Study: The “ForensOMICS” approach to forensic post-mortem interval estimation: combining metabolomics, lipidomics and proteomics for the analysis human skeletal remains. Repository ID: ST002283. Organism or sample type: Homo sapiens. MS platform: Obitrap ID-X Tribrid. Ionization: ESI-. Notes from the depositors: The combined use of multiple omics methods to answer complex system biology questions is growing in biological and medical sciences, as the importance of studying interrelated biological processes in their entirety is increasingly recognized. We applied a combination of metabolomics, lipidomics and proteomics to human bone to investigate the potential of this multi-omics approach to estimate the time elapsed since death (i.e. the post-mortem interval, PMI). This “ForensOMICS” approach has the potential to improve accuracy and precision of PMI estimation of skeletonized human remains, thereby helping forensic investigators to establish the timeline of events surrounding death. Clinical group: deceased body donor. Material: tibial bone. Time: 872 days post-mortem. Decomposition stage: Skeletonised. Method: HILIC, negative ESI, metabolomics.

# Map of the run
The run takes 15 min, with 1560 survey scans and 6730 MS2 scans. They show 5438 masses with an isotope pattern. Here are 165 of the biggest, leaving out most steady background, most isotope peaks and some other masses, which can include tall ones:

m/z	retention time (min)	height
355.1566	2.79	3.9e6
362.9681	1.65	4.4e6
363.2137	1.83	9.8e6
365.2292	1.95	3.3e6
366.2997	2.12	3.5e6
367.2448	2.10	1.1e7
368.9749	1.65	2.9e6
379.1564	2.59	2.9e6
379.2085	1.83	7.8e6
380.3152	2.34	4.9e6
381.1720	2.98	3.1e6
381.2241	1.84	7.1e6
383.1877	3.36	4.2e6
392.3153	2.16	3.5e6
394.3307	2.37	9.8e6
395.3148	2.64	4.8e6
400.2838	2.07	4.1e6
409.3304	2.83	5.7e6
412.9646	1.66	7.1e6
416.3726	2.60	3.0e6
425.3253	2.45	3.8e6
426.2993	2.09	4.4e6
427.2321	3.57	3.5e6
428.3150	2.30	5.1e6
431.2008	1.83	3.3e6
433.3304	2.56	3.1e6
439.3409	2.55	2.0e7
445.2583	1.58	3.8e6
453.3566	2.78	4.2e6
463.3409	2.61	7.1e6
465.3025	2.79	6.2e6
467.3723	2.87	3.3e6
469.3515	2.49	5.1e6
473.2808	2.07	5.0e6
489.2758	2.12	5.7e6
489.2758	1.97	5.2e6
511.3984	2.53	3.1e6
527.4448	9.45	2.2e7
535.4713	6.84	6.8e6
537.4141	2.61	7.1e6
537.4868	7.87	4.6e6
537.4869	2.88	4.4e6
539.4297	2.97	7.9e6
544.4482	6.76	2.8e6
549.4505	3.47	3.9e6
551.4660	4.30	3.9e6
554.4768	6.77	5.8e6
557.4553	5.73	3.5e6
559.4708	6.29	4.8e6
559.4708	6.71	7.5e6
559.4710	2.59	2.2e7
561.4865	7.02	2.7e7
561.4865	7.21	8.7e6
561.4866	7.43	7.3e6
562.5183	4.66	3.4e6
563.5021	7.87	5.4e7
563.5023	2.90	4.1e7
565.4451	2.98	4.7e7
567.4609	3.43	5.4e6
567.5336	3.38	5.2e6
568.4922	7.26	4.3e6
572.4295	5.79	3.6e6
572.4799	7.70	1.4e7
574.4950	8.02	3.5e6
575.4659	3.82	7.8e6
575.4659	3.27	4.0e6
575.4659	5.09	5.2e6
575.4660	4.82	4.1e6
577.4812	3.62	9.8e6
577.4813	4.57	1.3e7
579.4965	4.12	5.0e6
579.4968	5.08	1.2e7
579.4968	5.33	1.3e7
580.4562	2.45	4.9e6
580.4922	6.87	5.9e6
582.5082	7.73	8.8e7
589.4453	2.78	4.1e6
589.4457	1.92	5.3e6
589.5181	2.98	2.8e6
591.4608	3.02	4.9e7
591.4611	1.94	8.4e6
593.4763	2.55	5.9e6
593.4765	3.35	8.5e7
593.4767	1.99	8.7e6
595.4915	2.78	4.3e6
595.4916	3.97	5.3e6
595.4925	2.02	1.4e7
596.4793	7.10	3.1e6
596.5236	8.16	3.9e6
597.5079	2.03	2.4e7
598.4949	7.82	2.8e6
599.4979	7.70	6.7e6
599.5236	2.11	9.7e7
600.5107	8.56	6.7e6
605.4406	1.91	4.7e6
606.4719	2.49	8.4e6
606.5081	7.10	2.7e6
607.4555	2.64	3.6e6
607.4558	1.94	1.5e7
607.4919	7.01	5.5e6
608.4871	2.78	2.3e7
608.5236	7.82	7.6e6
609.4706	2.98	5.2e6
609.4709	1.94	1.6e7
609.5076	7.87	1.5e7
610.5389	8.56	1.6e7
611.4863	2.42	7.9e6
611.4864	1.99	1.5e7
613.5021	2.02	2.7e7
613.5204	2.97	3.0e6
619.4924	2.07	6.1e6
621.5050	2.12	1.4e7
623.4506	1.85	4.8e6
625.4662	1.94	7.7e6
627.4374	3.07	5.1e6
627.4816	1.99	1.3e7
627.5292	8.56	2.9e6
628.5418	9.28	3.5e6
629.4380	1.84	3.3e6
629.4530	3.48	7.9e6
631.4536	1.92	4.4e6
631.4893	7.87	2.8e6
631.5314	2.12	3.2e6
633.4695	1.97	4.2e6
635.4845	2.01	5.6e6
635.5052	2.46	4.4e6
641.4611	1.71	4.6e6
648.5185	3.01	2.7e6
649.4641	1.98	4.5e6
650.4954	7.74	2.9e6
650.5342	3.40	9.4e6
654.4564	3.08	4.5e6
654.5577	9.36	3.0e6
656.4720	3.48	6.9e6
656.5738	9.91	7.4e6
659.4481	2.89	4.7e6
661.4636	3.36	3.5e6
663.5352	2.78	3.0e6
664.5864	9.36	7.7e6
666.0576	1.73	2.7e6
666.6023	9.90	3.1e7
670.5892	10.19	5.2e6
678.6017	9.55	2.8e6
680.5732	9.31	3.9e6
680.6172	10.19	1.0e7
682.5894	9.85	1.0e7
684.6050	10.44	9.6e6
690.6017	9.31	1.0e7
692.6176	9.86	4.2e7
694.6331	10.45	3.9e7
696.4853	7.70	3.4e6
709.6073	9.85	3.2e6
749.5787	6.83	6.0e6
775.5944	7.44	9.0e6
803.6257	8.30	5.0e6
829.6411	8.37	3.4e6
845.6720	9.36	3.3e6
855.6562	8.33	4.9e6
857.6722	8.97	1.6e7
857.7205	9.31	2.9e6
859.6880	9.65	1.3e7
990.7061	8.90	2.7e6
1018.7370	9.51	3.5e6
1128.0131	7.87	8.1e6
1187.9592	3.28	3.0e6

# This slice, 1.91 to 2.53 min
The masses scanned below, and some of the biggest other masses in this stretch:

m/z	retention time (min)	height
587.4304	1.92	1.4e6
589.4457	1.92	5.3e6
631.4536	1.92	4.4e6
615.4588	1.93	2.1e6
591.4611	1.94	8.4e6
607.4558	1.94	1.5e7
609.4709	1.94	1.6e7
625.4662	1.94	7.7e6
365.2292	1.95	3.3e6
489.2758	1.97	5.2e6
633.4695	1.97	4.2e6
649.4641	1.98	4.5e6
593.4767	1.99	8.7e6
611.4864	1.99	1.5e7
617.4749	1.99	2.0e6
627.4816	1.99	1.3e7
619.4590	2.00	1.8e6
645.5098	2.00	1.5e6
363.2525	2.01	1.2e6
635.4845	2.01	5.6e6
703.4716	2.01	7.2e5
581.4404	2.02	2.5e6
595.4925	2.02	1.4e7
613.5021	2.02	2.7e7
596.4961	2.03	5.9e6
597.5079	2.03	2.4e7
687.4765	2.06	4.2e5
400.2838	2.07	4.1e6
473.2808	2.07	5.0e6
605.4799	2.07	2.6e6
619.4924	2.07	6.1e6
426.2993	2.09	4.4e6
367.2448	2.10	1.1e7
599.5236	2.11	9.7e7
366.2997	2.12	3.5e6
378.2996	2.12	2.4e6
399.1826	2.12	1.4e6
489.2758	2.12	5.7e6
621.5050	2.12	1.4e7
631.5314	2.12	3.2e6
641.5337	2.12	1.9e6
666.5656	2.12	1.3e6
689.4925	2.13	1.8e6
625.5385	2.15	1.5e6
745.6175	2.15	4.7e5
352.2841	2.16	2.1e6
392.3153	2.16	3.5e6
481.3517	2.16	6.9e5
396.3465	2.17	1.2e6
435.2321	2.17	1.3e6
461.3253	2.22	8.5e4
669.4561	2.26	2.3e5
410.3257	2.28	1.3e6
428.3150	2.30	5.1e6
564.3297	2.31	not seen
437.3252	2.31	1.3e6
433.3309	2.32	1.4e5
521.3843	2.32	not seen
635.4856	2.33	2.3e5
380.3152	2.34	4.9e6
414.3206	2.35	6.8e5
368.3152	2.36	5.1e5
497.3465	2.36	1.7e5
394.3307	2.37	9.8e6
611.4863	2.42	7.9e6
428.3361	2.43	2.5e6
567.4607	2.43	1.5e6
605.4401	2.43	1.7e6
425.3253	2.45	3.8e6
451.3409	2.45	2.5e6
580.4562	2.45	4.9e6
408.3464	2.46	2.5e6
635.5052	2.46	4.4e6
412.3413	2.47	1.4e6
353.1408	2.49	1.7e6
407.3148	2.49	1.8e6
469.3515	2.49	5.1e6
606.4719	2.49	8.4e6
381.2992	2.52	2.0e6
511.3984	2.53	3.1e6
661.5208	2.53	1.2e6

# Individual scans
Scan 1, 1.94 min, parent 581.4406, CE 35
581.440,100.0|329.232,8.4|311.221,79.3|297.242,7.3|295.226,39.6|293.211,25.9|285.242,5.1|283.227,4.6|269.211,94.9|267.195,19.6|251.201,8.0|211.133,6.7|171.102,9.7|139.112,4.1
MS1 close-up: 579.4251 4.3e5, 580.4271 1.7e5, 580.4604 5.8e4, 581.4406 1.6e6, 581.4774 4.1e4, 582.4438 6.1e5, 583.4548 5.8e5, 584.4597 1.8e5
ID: Best ion formula, uncertain: C34H61O7-. (p = 0.84).
Peaks:
139.112 C9H15O-
171.102 C9H15O3-
211.133 C12H19O3-
251.201 C16H27O2-
267.195 C16H27O3-
269.211 C16H29O3-
283.227 C17H31O3-
285.242 C17H33O3-
293.211 C18H29O3-
295.226 C18H31O3-
297.242 C18H33O3-
311.221 C18H31O4-
329.232 C18H33O5-
581.440 C34H61O7- (precursor)

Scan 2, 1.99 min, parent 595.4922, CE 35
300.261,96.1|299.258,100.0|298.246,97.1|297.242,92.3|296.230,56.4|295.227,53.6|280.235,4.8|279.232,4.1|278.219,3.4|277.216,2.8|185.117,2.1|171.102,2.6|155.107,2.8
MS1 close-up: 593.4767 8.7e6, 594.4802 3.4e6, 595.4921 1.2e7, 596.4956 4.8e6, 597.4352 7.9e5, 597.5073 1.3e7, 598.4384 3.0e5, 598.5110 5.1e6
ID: Best ion formula, uncertain: C36H67O6-. Much of the strong signal is not assigned to this ion.

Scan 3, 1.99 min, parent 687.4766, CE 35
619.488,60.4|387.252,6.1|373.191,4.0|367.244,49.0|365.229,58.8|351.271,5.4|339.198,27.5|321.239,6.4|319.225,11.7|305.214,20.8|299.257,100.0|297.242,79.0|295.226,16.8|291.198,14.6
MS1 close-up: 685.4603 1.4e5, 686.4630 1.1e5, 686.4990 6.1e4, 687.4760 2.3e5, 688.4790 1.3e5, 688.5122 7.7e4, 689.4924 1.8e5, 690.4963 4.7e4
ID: Candidate ion formulas, none certain: C41H67O8-, score 0.13. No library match.

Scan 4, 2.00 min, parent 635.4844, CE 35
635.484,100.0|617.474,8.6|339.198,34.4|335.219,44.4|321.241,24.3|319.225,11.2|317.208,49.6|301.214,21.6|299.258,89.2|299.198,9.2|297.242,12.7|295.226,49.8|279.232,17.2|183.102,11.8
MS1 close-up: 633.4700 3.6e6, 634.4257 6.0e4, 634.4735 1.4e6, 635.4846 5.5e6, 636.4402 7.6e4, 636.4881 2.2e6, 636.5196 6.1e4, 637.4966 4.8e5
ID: Candidate ion formulas, none certain: C38H67O7-, score 0.65; C33H67N2O9-, score 0.23. The first would be C38H68O7 as [M-H]-. If C38H67O7-: assigned ions: 617.474 C38H65O6-, 339.198 C22H27O3-, 335.219 C20H31O4-, 321.241 C20H33O3-, 319.225 C20H31O3-, 317.208 C20H29O3-, 301.214 C20H29O2-, 299.258 C18H35O3-, 299.198 C20H27O2-, 297.242 C18H33O3-, 295.226 C18H31O3-, 279.232 C18H31O2-, 183.102 C10H15O3-. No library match.

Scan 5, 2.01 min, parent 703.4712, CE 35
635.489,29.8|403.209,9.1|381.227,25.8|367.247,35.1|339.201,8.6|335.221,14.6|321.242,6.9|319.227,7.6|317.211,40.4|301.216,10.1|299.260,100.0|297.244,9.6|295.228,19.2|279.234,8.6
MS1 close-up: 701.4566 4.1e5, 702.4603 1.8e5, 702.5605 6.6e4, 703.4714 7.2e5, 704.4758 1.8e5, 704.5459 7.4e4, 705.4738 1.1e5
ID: Candidate ion formulas, none certain: C41H67O9-, score 0.14. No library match.

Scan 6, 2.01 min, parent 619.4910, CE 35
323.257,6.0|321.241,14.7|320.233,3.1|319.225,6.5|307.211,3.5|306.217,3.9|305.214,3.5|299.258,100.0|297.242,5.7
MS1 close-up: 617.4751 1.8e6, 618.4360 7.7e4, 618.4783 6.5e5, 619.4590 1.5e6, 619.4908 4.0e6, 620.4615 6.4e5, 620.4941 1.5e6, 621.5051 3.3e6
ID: Candidate ion formulas, none certain: C38H67O6-, score 0.82. The first would be C38H68O6 as [M-H]-. If C38H67O6-: assigned product ions: 323.257 C20H35O3-, 321.241 C20H33O3-, 319.225 C20H31O3-, 299.258 C18H35O3-, 297.242 C18H33O3-. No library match.

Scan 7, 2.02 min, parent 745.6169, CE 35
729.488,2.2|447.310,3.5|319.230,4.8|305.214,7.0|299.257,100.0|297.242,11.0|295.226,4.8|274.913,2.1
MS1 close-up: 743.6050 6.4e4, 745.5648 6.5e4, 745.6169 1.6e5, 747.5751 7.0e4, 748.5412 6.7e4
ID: Candidate ion formulas, none certain: C42H86N2O6P-, score 0.13. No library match.

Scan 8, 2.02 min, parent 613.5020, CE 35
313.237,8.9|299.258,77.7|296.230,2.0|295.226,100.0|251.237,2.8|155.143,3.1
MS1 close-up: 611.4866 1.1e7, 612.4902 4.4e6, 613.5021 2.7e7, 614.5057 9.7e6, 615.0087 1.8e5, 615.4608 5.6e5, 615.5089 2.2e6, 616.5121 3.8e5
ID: Candidate ion formulas, none certain: C36H69O7-, score 0.76. If C36H69O7-: assigned ions: 313.237 C18H33O4-, 299.258 C18H35O3-, 295.226 C18H31O3-. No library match.

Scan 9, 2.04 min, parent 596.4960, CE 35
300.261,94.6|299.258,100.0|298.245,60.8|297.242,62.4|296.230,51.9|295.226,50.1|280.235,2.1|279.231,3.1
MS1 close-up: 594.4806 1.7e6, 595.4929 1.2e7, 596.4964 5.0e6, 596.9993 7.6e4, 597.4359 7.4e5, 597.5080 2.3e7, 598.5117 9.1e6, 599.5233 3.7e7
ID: Ion formula C36H67O6-; adduct and structure open. The selected precursor is its M+1 isotope peak. (p = 0.90)

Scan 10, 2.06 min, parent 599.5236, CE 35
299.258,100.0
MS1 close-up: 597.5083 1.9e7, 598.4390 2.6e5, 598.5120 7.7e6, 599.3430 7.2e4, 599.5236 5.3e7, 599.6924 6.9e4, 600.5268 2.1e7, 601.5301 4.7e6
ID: Ion formula C36H71O6-; adduct and structure open. (p = 0.99).
Peaks:
299.258 C18H35O3-

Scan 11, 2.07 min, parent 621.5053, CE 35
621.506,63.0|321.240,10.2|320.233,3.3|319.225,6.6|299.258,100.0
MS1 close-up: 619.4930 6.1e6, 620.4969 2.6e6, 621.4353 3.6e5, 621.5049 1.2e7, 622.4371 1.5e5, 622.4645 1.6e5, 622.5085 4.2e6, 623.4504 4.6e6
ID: Ion formula C36H70NaO6-; adduct and structure open. Another ion of the same compound would help confirm this. (p = 0.97).
Peaks:
299.258 C18H35O3-
621.506 C36H70NaO6- (precursor)

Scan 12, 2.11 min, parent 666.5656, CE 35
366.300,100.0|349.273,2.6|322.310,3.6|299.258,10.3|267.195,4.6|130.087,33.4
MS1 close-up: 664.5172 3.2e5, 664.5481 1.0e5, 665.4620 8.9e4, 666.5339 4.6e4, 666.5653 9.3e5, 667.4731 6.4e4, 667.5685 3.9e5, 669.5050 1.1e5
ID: Candidate ion formulas, none certain: C40H76NO6-, score 0.84. If C40H76NO6-: assigned ions: 366.300 C22H40NO3-, 299.258 C18H35O3-, 267.195 C16H27O3-, 130.087 C6H12NO2-. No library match.

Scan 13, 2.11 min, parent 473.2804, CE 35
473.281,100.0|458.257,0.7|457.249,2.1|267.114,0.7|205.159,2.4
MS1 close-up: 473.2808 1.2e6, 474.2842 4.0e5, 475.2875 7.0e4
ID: Ion formula C28H42O4P-; adduct and structure open. (p = 0.99).
Peaks:
205.159 C14H21O-
267.114 C14H20O3P-
457.249 C27H38O4P- loss of CH4
473.281 C28H42O4P- (precursor)

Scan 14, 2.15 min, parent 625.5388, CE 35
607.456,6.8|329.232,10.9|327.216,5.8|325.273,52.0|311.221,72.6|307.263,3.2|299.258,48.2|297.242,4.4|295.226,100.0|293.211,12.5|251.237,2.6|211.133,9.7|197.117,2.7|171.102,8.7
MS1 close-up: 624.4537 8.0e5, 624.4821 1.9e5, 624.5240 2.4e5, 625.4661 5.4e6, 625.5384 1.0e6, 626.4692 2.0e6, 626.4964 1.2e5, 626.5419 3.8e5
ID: Candidate ion formulas, none certain: C38H73O6-, score 0.72. The first would be C38H74O6 as [M-H]-. If C38H73O6-: peaks explained: 329.232 C18H33O5-, 327.216 C18H31O5-, 325.273 C20H37O3-, 311.221 C18H31O4-, 299.258 C18H35O3-, 297.242 C18H33O3-, 295.226 C18H31O3-, 293.211 C18H29O3-, 211.133 C12H19O3-, 171.102 C9H15O3-. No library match. The spectrum may be mixed.

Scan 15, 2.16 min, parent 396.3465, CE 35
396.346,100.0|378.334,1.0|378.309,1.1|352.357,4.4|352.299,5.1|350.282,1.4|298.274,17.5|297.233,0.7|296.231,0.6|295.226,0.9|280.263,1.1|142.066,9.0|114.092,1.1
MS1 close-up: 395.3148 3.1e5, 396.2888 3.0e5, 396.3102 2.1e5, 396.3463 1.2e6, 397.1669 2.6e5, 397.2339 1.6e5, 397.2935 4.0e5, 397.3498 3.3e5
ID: C24H46NO3-; most likely C24H47NO3 as [M-H]-. No structure assigned. (p = 0.97). Likely class: Fatty Acyls.
Candidates for C24H47NO3 [M-H]-, with the chance of each:
CCCCCC(=O)NCCCCCCCCCCCCCCCCCC(=O)O (in silico) 0.10
something else 0.90
Peaks:
114.092 C6H12NO-
280.263 C18H34NO-
295.226 C18H31O3-
298.274 C18H36NO2- loss of C6H10O
352.357 C23H46NO- loss of CO2
378.334 C24H44NO2- loss of H2O
396.346 C24H46NO3- (precursor)

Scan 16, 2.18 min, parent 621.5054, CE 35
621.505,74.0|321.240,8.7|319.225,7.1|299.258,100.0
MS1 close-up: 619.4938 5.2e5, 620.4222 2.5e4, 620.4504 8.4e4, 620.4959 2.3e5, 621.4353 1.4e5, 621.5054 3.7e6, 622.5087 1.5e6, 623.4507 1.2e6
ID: Ion formula C36H70NaO6-; adduct and structure open. Another ion of the same compound would help confirm this. (p = 0.97).
Peaks:
299.258 C18H35O3-
621.505 C36H70NaO6- (precursor)

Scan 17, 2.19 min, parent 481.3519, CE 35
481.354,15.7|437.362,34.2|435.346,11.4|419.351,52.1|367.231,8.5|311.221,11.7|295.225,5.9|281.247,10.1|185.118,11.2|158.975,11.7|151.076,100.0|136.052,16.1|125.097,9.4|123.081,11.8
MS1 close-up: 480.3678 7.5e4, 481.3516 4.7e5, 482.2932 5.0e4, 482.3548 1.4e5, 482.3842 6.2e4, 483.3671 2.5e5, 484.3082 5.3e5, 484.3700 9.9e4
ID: Ion formula C28H49O6-; adduct and structure open. (p = 0.95).
Peaks:
123.081 C8H11O-
125.097 C8H13O-
151.076 C9H11O2-
185.118 C10H17O3-
281.247 C18H33O2-
295.225 C18H31O3-
311.221 C18H31O4-
419.351 C27H47O3- loss of CH2O3
435.346 C27H47O4- loss of CH2O2
437.362 C27H49O4- loss of CO2
481.354 C28H49O6- (precursor)

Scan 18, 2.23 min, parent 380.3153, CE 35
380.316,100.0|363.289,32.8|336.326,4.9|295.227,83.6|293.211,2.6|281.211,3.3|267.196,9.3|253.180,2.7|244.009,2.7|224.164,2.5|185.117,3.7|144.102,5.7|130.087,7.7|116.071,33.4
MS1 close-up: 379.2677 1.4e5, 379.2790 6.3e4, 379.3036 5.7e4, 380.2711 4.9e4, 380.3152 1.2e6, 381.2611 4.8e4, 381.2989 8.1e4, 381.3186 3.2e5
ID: Ion formula C23H42NO3-; adduct and structure open. (p = 0.97).
Peaks:
116.071 C5H10NO2-
130.087 C6H12NO2-
144.102 C7H14NO2-
185.117 C10H17O3-
267.196 C16H27O3-
295.227 C18H31O3- loss of C5H11N
336.326 C22H42NO- loss of CO2
363.289 C23H39O3- loss of NH3
380.316 C23H42NO3- (precursor)

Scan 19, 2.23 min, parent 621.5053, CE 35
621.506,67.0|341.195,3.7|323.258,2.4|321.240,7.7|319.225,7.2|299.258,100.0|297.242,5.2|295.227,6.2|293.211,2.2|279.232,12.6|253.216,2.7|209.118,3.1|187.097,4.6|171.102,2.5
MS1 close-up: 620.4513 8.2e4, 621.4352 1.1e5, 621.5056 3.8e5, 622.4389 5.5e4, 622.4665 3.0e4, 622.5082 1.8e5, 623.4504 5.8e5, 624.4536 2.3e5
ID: Ion formula C36H70NaO6-; adduct and structure open. Another ion of the same compound would help confirm this. (p = 0.97).
Peaks:
187.097 C9H15O4-
299.258 C18H35O3-
621.506 C36H70NaO6- (precursor)

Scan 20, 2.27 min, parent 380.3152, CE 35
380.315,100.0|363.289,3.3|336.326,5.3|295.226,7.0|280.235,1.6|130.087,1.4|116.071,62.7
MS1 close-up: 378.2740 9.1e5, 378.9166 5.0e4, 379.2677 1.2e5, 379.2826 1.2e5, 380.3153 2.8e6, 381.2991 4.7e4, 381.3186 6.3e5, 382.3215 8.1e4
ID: Ion formula C23H42NO3-; adduct and structure open. (p = 0.96). Likely class: Carboxylic acids and derivatives.
Peaks:
116.071 C5H10NO2-
295.226 C18H31O3- loss of C5H11N
336.326 C22H42NO- loss of CO2
363.289 C23H39O3- loss of NH3
380.315 C23H42NO3- (precursor)

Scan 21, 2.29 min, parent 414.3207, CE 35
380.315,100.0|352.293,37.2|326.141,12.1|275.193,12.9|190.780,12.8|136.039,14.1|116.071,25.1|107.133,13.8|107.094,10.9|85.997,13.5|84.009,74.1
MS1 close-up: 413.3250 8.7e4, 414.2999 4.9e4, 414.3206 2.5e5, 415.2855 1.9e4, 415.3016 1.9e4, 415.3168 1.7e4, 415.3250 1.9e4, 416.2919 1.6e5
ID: Ion formula C23H44NO5-; adduct and structure open. Another ion of the same compound would help confirm this.

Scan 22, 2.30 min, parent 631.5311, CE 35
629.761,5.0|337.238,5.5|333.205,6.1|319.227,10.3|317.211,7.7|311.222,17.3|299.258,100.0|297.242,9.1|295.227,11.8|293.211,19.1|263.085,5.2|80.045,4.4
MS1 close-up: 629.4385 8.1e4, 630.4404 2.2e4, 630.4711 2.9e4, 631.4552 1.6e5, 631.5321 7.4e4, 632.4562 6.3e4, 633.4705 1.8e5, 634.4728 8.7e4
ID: Candidate ion formulas, none certain: C40H71O5-, score 0.58. If C40H71O5-: peaks explained: 337.238 C20H33O4-, 333.205 C20H29O4-, 319.227 C20H31O3-, 317.211 C20H29O3-, 311.222 C18H31O4-, 299.258 C18H35O3-, 297.242 C18H33O3-, 295.227 C18H31O3-, 293.211 C18H29O3-. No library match. The spectrum may be mixed.

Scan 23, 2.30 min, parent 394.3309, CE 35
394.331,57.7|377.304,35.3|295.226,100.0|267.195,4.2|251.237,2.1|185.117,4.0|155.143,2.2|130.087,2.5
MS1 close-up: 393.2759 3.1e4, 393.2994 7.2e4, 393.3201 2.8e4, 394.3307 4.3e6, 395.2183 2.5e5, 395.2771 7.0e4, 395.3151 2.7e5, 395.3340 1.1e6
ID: Ion formula C24H44NO3-; adduct and structure open. (p = 0.92). Likely class: Carboxylic acids and derivatives. This scan alone may not settle the call.
Peaks:
185.117 C10H17O3-
267.195 C16H27O3-
295.226 C18H31O3- loss of C6H13N
377.304 C24H41O3- loss of NH3
394.331 C24H44NO3- (precursor)

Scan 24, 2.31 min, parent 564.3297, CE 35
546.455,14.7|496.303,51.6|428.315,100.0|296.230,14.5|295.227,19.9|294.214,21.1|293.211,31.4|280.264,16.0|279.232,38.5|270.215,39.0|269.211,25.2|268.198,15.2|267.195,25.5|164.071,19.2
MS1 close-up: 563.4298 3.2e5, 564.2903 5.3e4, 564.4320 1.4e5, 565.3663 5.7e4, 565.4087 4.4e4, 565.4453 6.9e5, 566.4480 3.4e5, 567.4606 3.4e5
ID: lysophosphatidylcholine; LPC 18:2; C26H50NO7P; [M+HCOO]-. The chain is known only by its carbons and double bonds.
Peaks:
164.071 C9H10NO2-
267.195 C16H27O3-
269.211 C16H29O3-
279.232 C18H31O2-
280.264 C18H34NO-
293.211 C18H29O3-
295.227 C18H31O3-
428.315 C20H47NO6P-
496.303 C23H47NO8P- loss of C4H4O

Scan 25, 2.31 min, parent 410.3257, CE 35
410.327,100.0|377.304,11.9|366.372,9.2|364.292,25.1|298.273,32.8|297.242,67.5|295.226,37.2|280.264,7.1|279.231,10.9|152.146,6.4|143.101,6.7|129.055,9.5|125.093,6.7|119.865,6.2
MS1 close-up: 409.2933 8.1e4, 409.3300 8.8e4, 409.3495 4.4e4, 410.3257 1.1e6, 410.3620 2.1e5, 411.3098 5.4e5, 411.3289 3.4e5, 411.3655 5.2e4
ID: Best ion formula, uncertain: C24H44NO4-. Another ion of the same compound would help confirm this. (p = 0.60).
Peaks:
129.055 C6H9O3-
279.231 C18H31O2-
280.264 C18H34NO-
295.226 C18H31O3-
297.242 C18H33O3-
298.273 C18H36NO2-
410.327 C24H44NO4- (precursor)

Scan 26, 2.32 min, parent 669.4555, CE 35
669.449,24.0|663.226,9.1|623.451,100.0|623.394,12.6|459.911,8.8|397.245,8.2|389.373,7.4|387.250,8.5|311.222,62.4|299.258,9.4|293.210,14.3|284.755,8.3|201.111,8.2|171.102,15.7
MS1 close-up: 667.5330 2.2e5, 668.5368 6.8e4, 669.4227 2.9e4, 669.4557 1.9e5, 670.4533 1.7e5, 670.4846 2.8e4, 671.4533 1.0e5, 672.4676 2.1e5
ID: Ion formula C37H65O10-; adduct and structure open. (p = 0.98). Likely class: Glycerolipids. This scan alone may not settle the call.
Peaks:
171.102 C9H15O3-
201.111 C10H17O4-
293.210 C18H29O3-
299.258 C18H35O3-
311.222 C18H31O4-
397.245 C18H37O9-
623.451 C36H63O8- loss of CH2O2
669.449 C37H65O10- (precursor)

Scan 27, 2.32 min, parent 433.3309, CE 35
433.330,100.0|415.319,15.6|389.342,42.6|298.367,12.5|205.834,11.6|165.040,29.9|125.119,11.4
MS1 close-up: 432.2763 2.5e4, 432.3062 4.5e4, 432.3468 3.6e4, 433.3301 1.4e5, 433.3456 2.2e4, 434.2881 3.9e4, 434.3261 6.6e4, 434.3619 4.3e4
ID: Best ion formula, uncertain: C27H45O4-.

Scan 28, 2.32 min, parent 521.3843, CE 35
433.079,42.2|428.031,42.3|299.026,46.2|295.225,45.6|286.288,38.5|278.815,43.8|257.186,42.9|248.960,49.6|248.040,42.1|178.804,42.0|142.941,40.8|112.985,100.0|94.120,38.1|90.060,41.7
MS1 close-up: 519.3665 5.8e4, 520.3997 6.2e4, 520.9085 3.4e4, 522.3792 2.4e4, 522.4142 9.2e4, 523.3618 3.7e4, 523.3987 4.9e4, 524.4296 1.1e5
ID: Best ion formula, uncertain: C31H53O6-. Another ion of the same compound would help confirm this. Much of the strong signal is not assigned to this ion.

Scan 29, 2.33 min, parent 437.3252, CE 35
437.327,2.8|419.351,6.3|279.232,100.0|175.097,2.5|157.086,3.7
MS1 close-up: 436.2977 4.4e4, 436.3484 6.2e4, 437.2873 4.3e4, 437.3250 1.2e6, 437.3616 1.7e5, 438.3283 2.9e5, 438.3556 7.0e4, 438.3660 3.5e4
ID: Best ion formula, uncertain: C26H45O5-.
Peaks:
279.232 C18H31O2-
437.327 C26H45O5- (precursor)

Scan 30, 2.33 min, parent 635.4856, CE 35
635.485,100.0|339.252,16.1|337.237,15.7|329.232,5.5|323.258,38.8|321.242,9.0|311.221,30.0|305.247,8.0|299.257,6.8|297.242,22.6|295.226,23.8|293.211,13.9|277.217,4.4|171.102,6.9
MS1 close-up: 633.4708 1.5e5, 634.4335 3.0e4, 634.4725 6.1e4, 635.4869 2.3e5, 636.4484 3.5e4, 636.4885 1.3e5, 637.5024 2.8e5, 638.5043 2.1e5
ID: Candidate ion formulas, none certain: C38H67O7-, score 0.67; C33H67N2O9-, score 0.25. The first would be C38H68O7 as [M-H]-. If C38H67O7-: assigned product ions: 339.252 C20H35O4-, 337.237 C20H33O4-, 329.232 C18H33O5-, 323.258 C20H35O3-, 321.242 C20H33O3-, 311.221 C18H31O4-, 305.247 C20H33O2-, 299.257 C18H35O3-, 297.242 C18H33O3-, 295.226 C18H31O3-, 293.211 C18H29O3-, 277.217 C18H29O2-, 171.102 C9H15O3-. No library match.

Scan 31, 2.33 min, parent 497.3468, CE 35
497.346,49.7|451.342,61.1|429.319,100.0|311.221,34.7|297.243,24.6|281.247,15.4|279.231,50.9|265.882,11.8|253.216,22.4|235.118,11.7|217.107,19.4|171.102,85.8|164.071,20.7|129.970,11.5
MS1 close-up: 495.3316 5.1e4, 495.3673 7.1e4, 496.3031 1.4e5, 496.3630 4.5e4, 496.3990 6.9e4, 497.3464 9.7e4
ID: Best ion formula, uncertain: C28H49O7-. (p = 0.63).
Peaks:
171.102 C9H15O3-
217.107 C10H17O5-
235.118 C10H19O6-
253.216 C16H29O2-
279.231 C18H31O2-
281.247 C18H33O2-
297.243 C18H33O3-
311.221 C18H31O4-
429.319 C24H45O6- loss of C4H4O
451.342 C27H47O5- loss of CH2O2
497.346 C28H49O7- (precursor)

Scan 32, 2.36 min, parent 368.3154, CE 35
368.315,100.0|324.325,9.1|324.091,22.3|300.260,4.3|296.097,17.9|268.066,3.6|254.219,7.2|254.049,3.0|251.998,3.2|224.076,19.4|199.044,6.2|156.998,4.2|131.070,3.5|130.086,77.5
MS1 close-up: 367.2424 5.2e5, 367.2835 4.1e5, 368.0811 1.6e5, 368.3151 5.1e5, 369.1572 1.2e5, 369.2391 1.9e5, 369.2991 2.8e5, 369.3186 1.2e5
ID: [M-H]- of C22H43NO3; a weak lead is Leu-C16:0, CCCCCCCCCCCCCCCC(=O)NC(CC(C)C)C(=O)O or something close to it. (p = 0.60). Likely class: Carboxylic acids and derivatives.
Candidates for C22H43NO3 [M-H]-, with the chance of each:
Leu-C16:0, CCCCCCCCCCCCCCCC(=O)NC(CC(C)C)C(=O)O 0.17
N-Palmitoyl isoleucine, CCCCCCCCCCCCCCCC(=O)NC(C(=O)O)C(C)CC 0.06
6-(hexadecanoylamino)hexanoic acid, CCCCCCCCCCCCCCCC(=O)NCCCCCC(=O)O 0.04
something else 0.73
Peaks:
130.086 C6H12NO2-
131.070 C6H11O3-
324.325 C21H42NO- loss of CO2
368.315 C22H42NO3- (precursor)

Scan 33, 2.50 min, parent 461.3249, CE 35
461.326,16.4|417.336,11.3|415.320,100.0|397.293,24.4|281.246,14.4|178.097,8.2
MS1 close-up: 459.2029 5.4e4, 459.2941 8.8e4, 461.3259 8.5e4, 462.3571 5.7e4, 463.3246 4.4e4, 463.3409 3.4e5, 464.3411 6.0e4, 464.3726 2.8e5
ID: Ion formula C26H46NaO5-; adduct and structure open. Another ion of the same compound would help confirm this. (p = 0.94).
Peaks:
415.320 C25H44NaO3- loss of CH2O2
417.336 C25H46NaO3- loss of CO2
461.326 C26H46NaO5- (precursor)

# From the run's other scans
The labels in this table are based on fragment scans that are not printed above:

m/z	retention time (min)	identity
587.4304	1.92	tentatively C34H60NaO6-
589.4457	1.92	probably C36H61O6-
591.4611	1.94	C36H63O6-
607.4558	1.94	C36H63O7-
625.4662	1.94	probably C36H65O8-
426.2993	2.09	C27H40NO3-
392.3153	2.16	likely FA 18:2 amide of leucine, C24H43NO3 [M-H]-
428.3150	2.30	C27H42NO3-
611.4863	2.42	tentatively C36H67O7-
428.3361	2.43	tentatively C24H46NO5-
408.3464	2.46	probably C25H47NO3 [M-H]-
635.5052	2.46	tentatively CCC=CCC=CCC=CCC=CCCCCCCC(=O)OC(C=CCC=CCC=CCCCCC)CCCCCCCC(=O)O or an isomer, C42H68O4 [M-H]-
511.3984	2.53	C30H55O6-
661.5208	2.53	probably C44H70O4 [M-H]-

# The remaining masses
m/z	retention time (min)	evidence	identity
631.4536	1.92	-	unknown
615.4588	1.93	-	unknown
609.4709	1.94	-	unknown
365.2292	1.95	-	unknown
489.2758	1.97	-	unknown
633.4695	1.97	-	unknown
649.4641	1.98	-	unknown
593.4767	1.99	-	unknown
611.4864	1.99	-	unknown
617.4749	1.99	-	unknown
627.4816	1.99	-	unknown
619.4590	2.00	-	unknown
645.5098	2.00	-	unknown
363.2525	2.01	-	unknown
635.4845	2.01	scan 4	unknown
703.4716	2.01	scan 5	unknown
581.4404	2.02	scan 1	tentatively C34H61O7-
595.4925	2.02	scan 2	tentatively C36H67O6- (the spectrum may be mixed)
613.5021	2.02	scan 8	unknown
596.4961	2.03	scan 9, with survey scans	probably an isotope peak of 595.4925
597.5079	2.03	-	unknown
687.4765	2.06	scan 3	unknown
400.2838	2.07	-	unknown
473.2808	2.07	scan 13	C28H42O4P-
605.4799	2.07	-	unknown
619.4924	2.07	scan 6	unknown
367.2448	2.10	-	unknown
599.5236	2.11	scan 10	C36H71O6-
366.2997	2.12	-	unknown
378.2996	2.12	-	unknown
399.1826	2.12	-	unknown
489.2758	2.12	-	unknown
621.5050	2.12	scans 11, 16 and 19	probably C36H70NaO6-
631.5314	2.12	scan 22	unknown
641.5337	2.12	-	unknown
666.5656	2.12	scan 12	unknown
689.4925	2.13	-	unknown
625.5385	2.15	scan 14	unknown
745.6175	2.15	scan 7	unknown
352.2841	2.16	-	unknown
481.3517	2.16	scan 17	C28H49O6-
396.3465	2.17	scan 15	probably C24H47NO3 [M-H]-
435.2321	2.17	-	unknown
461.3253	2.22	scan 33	probably C26H46NaO5-
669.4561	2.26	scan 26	probably C37H65O10-
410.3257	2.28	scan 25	tentatively C24H44NO4-
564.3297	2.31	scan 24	LPC 18:2, C26H50NO7P [M+HCOO]- (not in the survey scan, so doubtful)
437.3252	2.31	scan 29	tentatively C26H45O5-
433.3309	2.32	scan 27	tentatively C27H45O4-
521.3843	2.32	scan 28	tentatively C31H53O6- (the spectrum may be mixed) (not in the survey scan, so doubtful)
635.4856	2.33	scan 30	unknown
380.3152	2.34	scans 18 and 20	C23H42NO3-
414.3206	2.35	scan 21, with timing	probably [M+HCOO]- of the molecule that gives 368.3152 (tentatively Leu-C16:0 or an isomer)
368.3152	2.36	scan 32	tentatively Leu-C16:0 or an isomer, C22H43NO3 [M-H]-
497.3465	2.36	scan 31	tentatively C28H49O7-
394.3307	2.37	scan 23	probably C24H44NO3-
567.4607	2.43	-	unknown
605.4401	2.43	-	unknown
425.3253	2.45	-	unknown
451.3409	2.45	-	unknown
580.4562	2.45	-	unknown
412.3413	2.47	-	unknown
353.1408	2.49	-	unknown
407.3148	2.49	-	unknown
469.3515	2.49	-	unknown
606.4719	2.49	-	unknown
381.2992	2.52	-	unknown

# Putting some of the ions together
- At 2.36 min, 2 masses probably come from one molecule, tentatively Leu-C16:0 or an isomer (C22H43NO3): 368.3152 [M-H]- and 414.3206 [M+HCOO]-.